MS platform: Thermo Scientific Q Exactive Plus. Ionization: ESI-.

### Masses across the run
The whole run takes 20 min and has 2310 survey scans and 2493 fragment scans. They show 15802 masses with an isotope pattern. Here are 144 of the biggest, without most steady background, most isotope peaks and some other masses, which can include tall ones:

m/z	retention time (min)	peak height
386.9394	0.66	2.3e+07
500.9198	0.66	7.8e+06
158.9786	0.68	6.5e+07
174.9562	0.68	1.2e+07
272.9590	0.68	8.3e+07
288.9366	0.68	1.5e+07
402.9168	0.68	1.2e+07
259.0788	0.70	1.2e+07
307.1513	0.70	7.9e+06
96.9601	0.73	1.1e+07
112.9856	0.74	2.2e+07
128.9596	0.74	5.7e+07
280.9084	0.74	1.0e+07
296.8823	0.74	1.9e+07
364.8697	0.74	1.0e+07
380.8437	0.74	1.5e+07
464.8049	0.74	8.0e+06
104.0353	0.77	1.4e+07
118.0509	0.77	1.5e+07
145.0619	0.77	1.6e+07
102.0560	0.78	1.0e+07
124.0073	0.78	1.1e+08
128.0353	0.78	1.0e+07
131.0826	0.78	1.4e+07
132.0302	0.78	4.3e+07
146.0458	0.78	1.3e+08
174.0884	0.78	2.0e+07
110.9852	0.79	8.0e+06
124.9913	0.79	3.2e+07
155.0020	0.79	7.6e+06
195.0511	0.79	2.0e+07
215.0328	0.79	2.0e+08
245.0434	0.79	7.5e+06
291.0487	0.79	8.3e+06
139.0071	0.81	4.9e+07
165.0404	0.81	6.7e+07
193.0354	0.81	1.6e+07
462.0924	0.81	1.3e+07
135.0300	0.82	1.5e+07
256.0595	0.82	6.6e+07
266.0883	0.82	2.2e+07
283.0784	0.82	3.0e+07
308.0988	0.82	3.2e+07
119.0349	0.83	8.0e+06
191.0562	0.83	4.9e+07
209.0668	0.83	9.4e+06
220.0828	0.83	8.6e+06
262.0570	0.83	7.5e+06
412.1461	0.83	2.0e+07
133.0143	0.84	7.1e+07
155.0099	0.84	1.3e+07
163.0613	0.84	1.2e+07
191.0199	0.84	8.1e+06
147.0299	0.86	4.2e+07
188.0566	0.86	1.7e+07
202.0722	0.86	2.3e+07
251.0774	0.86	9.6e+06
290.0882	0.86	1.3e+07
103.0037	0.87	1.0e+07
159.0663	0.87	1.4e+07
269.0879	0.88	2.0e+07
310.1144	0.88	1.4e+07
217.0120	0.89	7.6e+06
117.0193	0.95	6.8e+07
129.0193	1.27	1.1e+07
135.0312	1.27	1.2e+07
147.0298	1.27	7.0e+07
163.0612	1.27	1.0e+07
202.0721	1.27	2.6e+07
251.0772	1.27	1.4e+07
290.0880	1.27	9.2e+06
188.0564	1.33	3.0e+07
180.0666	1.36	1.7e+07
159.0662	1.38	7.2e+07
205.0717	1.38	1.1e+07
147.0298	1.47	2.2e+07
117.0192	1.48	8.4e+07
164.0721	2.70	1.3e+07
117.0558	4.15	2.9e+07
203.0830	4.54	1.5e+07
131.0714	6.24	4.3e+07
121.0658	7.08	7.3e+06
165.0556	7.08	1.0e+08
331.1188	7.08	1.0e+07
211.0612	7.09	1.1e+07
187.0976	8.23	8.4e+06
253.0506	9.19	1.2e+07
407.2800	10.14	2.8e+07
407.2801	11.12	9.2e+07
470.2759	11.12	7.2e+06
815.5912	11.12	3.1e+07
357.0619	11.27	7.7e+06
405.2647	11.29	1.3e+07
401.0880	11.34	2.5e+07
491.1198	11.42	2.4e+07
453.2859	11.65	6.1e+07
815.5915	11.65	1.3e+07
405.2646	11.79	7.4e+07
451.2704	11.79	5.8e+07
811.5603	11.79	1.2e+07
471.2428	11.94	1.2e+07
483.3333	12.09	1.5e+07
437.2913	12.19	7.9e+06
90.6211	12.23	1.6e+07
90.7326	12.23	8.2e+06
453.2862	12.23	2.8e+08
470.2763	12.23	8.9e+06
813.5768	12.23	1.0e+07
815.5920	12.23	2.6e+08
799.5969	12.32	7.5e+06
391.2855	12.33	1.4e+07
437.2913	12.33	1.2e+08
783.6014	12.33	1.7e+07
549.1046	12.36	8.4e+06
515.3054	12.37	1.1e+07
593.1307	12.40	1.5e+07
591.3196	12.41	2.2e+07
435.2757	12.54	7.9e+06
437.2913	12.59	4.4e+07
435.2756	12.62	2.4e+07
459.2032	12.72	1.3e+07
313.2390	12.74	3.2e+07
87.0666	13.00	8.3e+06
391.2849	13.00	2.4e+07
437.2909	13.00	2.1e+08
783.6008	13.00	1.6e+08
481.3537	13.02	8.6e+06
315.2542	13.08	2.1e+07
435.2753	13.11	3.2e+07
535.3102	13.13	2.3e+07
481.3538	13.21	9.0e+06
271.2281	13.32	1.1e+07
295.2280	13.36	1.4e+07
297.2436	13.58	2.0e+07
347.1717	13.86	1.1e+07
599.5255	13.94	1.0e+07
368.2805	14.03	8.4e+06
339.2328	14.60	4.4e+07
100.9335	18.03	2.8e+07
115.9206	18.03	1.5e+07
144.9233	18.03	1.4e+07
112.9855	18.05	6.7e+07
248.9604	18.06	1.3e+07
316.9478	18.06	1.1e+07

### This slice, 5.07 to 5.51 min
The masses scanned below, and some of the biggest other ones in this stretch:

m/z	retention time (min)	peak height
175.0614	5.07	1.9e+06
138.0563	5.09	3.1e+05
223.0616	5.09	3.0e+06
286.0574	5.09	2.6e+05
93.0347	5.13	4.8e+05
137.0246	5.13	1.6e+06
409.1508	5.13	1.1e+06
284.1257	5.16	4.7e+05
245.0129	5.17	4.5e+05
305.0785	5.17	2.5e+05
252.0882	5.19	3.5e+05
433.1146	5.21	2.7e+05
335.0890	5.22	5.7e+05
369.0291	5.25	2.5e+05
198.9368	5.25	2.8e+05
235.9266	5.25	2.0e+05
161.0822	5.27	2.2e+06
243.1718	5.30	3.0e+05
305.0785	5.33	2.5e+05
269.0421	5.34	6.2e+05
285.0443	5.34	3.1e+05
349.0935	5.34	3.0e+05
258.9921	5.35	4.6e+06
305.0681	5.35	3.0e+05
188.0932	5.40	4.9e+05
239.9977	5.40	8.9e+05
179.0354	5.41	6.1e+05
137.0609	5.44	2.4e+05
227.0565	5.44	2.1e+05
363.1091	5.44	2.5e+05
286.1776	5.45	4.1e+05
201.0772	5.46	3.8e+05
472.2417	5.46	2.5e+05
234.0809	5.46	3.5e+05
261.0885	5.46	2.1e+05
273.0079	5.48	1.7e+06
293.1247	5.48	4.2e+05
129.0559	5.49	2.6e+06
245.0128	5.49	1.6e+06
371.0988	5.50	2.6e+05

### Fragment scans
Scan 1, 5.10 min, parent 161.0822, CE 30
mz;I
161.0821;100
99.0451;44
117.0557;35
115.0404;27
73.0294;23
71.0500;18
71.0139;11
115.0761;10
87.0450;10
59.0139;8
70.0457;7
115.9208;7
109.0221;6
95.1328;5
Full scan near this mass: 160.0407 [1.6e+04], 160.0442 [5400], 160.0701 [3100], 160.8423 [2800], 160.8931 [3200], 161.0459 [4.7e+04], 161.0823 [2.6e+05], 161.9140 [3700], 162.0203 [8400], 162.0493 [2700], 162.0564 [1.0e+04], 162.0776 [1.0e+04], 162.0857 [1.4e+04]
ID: The ion is C7H13O4-. Confidence 1.00.
Peak assignments: 59.0139 = C2H3O2- | 71.0139 = C3H3O2- (C4H10O2 lost) | 71.0500 = C4H7O- (C3H6O3 lost) | 73.0294 = C3H5O2- (C4H8O2 lost) | 87.0450 = C4H7O2- (C3H6O2 lost) | 99.0451 = C5H7O2- (C2H6O2 lost) | 115.0404 = C5H7O3- (C2H6O lost) | 115.0761 = C6H11O2- (CH2O2 lost) | 117.0557 = C5H9O3- (C2H4O lost) | 161.0821 = C7H13O4- precursor

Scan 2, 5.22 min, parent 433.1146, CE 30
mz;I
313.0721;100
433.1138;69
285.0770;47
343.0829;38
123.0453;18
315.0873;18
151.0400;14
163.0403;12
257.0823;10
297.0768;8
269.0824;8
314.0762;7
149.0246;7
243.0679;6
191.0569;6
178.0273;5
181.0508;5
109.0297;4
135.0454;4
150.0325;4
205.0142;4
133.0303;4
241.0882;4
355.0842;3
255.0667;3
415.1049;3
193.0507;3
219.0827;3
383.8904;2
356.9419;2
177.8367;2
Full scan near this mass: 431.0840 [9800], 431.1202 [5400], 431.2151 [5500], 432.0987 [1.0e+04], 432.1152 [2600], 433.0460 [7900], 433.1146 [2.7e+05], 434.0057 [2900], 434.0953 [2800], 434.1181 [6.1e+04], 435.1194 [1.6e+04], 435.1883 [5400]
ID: Ion C21H21O10-, likely [M-H]- of C21H22O10; structure open. Confidence 0.99.
Peak assignments: 109.0297 = C6H5O2- | 123.0453 = C7H7O2- | 135.0454 = C8H7O2- | 149.0246 = C8H5O3- | 151.0400 = C8H7O3- | 163.0403 = C9H7O3- | 181.0508 = C9H9O4- | 191.0569 = C7H11O6- | 257.0823 = C15H13O4- | 269.0824 = C16H13O4- | 285.0770 = C16H13O5- | 297.0768 = C17H13O5- | 313.0721 = C17H13O6- | 315.0873 = C17H15O6- | 343.0829 = C18H15O7- (C3H6O3 lost) | 433.1138 = C21H21O10- precursor

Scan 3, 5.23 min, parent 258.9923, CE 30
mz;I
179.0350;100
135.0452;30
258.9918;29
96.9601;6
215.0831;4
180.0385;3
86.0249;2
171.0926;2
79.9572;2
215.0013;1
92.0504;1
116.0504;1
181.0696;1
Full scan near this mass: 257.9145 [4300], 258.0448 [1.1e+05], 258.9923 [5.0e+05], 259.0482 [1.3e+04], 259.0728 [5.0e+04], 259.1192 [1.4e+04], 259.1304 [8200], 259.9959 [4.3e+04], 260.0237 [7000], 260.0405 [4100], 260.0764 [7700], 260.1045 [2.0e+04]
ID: Ion C9H7O7S-, likely [M-H]- of C9H8O7S; structure open. Confidence 0.98.
Peak assignments: 96.9601 = HO4S- | 135.0452 = C8H7O2- | 179.0350 = C9H7O4- (SO3 lost) | 258.9918 = C9H7O7S- precursor
Chance of each structure for C9H8O7S [M-H]-: caffeic acid 3-sulfate, O=C(O)C=Cc1ccc(O)c(OS(=O)(=O)O)c1, p=17% | Caffeic acid 4-O-sulfate, O=C(O)C=Cc1ccc(OS(=O)(=O)O)c(O)c1, p=17% | none of these, p=66%

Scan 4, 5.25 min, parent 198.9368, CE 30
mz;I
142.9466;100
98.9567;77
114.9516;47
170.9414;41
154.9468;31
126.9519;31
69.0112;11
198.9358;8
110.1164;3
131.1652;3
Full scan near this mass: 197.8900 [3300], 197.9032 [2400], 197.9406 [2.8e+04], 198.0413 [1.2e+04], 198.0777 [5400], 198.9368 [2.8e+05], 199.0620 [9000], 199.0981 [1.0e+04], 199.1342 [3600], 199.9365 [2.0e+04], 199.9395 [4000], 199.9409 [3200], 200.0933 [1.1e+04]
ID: Likely inorganic or metal-containing ion. Confidence 0.80.

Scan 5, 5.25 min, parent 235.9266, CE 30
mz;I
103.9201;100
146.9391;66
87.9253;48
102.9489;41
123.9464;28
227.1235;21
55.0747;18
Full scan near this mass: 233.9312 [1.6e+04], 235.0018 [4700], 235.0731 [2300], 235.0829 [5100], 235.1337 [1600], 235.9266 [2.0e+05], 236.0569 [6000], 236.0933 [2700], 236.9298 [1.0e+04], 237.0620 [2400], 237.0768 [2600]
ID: Likely inorganic or metal-containing ion. Confidence 0.80.

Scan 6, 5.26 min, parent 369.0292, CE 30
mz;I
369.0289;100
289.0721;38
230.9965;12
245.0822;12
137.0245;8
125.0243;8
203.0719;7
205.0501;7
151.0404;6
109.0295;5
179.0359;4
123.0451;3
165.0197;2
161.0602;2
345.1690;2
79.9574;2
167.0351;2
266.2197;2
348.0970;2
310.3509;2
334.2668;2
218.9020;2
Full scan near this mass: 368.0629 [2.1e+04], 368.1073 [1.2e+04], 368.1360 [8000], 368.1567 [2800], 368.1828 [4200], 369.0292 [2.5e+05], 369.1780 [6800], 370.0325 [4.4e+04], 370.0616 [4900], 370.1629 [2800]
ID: The ion is C15H13O9S-. Confidence 1.00.
Peak assignments: 109.0295 = C6H5O2- | 123.0451 = C7H7O2- | 125.0243 = C6H5O3- | 137.0245 = C7H5O3- | 151.0404 = C8H7O3- | 161.0602 = C10H9O2- | 165.0197 = C8H5O4- | 167.0351 = C8H7O4- | 203.0719 = C12H11O3- | 205.0501 = C11H9O4- | 230.9965 = C8H7O6S- | 245.0822 = C14H13O4- | 289.0721 = C15H13O6- (SO3 lost) | 369.0289 = C15H13O9S- precursor

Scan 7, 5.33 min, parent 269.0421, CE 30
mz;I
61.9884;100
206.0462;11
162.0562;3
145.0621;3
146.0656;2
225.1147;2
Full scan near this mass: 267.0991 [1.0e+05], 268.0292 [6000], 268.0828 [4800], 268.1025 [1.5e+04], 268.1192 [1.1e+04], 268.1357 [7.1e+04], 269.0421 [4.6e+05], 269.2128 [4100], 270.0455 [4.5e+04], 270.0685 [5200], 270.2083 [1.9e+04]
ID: The ion is C10H9N2O7-. Confidence 0.98.

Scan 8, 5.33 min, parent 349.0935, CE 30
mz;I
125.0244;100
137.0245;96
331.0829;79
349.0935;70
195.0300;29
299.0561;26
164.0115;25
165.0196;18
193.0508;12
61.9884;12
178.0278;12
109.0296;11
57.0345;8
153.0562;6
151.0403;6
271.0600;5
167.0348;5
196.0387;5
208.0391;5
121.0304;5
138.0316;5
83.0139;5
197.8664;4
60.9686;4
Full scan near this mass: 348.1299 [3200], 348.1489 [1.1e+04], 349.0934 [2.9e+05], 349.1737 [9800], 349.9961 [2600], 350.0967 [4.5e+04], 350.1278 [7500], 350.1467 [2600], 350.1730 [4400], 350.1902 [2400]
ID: The ion is C17H17O8-. Confidence 1.00.
Peak assignments: 57.0345 = C3H5O- | 83.0139 = C4H3O2- | 109.0296 = C6H5O2- | 121.0304 = C7H5O2- | 125.0244 = C6H5O3- | 137.0245 = C7H5O3- | 151.0403 = C8H7O3- | 153.0562 = C8H9O3- | 165.0196 = C8H5O4- | 167.0348 = C8H7O4- | 178.0278 = C9H6O4-• | 193.0508 = C10H9O4- | 195.0300 = C9H7O5- | 299.0561 = C16H11O6- | 331.0829 = C17H15O7- (H2O lost) | 349.0935 = C17H17O8- precursor

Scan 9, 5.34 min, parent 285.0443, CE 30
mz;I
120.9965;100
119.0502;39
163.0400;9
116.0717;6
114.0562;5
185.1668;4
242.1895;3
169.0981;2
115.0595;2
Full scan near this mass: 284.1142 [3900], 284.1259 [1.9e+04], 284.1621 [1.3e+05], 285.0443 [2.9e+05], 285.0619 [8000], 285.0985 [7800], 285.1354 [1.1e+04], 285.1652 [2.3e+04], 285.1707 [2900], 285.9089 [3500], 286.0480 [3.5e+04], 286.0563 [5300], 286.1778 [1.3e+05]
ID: Ion C12H13O6S-, likely [M-H]- of C12H14O6S; structure open. Confidence 0.97. Class: Phenylpropanoic acids.
Peak assignments: 119.0502 = C8H7O- | 120.9965 = C3H5O3S- | 163.0400 = C9H7O3-

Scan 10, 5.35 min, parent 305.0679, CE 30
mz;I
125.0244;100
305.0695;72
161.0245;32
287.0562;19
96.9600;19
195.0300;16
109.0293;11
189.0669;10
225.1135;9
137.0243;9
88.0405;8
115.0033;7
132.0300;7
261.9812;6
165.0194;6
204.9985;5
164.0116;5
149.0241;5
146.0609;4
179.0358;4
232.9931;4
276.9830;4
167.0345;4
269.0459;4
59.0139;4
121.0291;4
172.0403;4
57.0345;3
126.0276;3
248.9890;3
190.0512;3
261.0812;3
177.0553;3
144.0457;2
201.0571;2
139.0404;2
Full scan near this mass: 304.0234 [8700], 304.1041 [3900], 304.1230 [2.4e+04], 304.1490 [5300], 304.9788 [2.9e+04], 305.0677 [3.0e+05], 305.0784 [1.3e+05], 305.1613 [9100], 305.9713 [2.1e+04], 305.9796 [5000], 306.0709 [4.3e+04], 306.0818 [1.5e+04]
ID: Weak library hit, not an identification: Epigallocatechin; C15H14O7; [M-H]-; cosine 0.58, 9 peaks. No confident formula. Precursor loses H2O to 287.0562.

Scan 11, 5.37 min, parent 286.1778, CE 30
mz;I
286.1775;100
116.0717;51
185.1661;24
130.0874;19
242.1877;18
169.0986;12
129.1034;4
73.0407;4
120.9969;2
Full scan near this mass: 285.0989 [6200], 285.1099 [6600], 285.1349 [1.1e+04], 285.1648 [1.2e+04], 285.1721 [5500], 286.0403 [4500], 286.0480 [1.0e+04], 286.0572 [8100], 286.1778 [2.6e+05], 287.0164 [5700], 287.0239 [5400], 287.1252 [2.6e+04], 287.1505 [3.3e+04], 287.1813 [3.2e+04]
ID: Ion C13H24N3O4-, likely [M-H]- of C13H25N3O4; structure open. Confidence 0.99.
Peak assignments: 73.0407 = C2H5N2O- | 116.0717 = C5H10NO2- | 129.1034 = C6H13N2O- | 130.0874 = C6H12NO2- | 169.0986 = C8H13N2O2- | 185.1661 = C10H21N2O- | 242.1877 = C12H24N3O2- (CO2 lost) | 286.1775 = C13H24N3O4- precursor
Chance of each structure for C13H25N3O4 [M-H]-: Gly-Ile-Val, CCC(C)C(NC(=O)CN)C(=O)NC(C(=O)O)C(C)C, p=7% | Gly-Leu-Val, CC(C)CC(NC(=O)CN)C(=O)NC(C(=O)O)C(C)C, p=4% | none of these, p=89%

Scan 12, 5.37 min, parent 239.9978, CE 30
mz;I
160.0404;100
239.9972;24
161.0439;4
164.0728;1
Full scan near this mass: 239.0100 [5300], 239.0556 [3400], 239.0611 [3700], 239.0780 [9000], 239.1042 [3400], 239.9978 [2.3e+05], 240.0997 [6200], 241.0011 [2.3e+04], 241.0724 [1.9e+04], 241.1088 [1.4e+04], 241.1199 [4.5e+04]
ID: Ion C9H6NO5S-, likely [M-H]- of C9H7NO5S; structure open. Confidence 0.79.
Peak assignments: 160.0404 = C9H6NO2- (SO3 lost) | 239.9972 = C9H6NO5S- precursor

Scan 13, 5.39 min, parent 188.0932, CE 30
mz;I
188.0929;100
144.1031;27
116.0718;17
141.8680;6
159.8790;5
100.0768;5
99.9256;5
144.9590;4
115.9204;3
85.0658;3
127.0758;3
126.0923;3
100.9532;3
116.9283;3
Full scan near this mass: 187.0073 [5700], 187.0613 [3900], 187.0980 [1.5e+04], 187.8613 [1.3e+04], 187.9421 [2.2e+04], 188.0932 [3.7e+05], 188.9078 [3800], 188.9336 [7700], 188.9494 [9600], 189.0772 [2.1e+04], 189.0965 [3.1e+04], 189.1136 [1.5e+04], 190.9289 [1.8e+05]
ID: The ion is C8H14NO4-. Confidence 1.00. Class: Carboxylic acids and derivatives.
Peak assignments: 85.0658 = C5H9O- | 100.0768 = C5H10NO- (C3H4O3 lost) | 116.0718 = C5H10NO2- (C3H4O2 lost) | 126.0923 = C7H12NO- (CH2O3 lost) | 127.0758 = C7H11O2- (CH3NO2 lost) | 144.1031 = C7H14NO2- (CO2 lost) | 188.0929 = C8H14NO4- precursor

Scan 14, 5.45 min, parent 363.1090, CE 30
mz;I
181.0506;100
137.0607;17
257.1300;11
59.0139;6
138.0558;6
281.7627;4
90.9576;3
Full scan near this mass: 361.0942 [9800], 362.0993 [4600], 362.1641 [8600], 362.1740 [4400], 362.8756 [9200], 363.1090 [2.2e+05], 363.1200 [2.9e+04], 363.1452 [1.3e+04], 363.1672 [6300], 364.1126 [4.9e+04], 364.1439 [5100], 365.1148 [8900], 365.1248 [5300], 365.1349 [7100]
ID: The ion is C18H19O8-. Confidence 0.97.
Peak assignments: 59.0139 = C2H3O2- | 137.0607 = C8H9O2- | 181.0506 = C9H9O4-

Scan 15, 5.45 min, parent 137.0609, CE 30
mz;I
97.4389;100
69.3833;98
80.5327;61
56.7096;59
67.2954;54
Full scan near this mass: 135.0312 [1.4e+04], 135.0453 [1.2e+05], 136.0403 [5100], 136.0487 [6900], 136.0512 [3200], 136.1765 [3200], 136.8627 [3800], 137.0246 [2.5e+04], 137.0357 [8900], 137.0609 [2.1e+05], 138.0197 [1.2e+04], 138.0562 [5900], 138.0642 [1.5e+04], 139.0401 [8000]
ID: Best ion formula, uncertain: C8H9O2-. This scan alone may not settle the call. Much of the strong signal is not assigned to this ion.

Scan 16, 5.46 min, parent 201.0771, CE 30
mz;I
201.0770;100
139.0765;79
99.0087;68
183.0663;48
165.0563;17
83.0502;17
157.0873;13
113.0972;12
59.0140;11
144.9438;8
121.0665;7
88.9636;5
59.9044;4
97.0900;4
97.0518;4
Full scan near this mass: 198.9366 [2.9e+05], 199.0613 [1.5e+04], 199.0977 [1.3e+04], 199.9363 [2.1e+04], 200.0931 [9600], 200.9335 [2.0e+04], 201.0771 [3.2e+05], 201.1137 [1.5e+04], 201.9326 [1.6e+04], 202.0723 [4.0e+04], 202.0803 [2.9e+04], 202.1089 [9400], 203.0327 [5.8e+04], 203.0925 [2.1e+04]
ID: [M-H]- of C9H14O5; best candidate, uncertain: 4-oxononanedioic acid, O=C(O)CCCCC(=O)CCC(=O)O. Confidence 0.67.
Peak assignments: 59.0140 = C2H3O2- | 83.0502 = C5H7O- | 99.0087 = C4H3O3- | 113.0972 = C7H13O- (C2O4 lost) | 121.0665 = C8H9O- (CH4O4 lost) | 139.0765 = C8H11O2- (CH2O3 lost) | 157.0873 = C8H13O3- (CO2 lost) | 165.0563 = C9H9O3- (2 H2O lost) | 183.0663 = C9H11O4- (H2O lost) | 201.0770 = C9H13O5- precursor
Chance of each structure for C9H14O5 [M-H]-: 4-oxononanedioic acid, O=C(O)CCCCC(=O)CCC(=O)O, p=67% | none of these, p=33%

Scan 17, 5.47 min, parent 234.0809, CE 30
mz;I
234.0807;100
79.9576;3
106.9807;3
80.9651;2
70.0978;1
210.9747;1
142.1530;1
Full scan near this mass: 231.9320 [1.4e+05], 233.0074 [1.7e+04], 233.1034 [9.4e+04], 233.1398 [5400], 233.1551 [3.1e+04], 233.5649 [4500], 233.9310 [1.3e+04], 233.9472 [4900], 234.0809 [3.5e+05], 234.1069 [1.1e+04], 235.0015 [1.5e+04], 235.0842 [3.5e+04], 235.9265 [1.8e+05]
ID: Ion C9H16NO4S-, likely [M-H]- of C9H17NO4S; structure open. Confidence 0.84.
Peak assignments: 80.9651 = HO3S- | 106.9807 = C2H3O3S- | 234.0807 = C9H16NO4S- precursor
Chance of each structure for C9H17NO4S [M-H]-: 5-(2-methylprop-2-enoylamino)pentane-1-sulfonic acid, C=C(C)C(=O)NCCCCCS(=O)(=O)O, p=16% | 6-(prop-2-enoylamino)hexane-1-sulfonic acid, C=CC(=O)NCCCCCCS(=O)(=O)O, p=7% | none of these, p=77%

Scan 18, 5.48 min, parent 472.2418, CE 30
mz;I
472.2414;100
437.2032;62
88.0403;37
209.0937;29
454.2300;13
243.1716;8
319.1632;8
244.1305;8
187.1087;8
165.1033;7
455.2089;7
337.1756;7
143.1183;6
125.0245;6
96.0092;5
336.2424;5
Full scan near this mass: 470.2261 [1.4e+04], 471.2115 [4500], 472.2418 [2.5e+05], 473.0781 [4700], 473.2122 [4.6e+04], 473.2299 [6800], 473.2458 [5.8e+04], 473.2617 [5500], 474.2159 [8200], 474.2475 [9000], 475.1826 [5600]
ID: Ion C20H34N5O8-, likely [M-H]- of C20H35N5O8; structure open. Confidence 0.96.
Peak assignments: 88.0403 = C3H6NO2- | 96.0092 = C4H2NO2- | 125.0245 = C6H5O3- | 143.1183 = C7H15N2O- | 165.1033 = C9H13N2O- | 187.1087 = C8H15N2O3- | 209.0937 = C10H13N2O3- | 243.1716 = C12H23N2O3- | 244.1305 = C10H18N3O4- | 319.1632 = C12H23N4O6- | 437.2032 = C20H29N4O7- (H2O + NH3 lost) | 454.2300 = C20H32N5O7- (H2O lost) | 472.2414 = C20H34N5O8- precursor

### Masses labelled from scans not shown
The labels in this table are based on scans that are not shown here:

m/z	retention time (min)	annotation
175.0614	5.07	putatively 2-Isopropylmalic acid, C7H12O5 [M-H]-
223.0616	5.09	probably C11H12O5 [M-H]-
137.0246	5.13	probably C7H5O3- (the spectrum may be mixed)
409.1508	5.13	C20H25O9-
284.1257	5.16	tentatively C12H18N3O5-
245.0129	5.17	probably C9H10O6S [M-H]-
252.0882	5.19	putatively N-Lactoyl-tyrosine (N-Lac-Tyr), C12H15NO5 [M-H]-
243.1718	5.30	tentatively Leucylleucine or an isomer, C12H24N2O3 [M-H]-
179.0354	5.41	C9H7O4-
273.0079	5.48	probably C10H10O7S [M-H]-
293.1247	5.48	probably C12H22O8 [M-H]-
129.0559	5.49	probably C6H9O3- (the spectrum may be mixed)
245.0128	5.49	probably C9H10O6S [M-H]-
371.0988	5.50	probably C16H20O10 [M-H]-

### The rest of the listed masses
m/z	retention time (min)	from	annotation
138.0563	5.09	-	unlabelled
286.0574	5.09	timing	probably [M+NO3]- of the molecule that gives 223.0616 (C11H12O5)
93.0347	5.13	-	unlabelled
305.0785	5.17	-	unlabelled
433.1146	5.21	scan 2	probably C21H22O10 [M-H]-
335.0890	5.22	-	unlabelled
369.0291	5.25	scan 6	C15H13O9S-
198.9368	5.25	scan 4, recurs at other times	probably an inorganic or metal-containing ion (perhaps background, or a peak's tail)
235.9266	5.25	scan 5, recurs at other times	probably an inorganic or metal-containing ion (perhaps background, or a peak's tail)
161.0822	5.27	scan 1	C7H13O4-
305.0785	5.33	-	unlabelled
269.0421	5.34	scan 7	C10H9N2O7-
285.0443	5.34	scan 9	probably C12H14O6S [M-H]-
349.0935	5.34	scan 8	C17H17O8-
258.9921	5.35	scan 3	probably C9H8O7S [M-H]-
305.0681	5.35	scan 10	unlabelled
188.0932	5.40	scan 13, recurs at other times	C8H14NO4- (perhaps background, or a peak's tail)
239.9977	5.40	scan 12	probably C9H7NO5S [M-H]-
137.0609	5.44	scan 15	tentatively C8H9O2- (the spectrum may be mixed)
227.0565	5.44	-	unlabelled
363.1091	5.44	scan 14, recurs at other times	C18H19O8- (perhaps background, or a peak's tail)
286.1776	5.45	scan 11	probably C13H25N3O4 [M-H]-
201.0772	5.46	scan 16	tentatively 4-oxononanedioic acid, C9H14O5 [M-H]-
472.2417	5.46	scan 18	probably C20H35N5O8 [M-H]-
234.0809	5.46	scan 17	probably C9H17NO4S [M-H]-
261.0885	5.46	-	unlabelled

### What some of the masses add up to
- At 5.09 min, 2 masses probably come from one molecule, C11H12O5: 223.0616 [M-H]- and 286.0574 [M+NO3]-.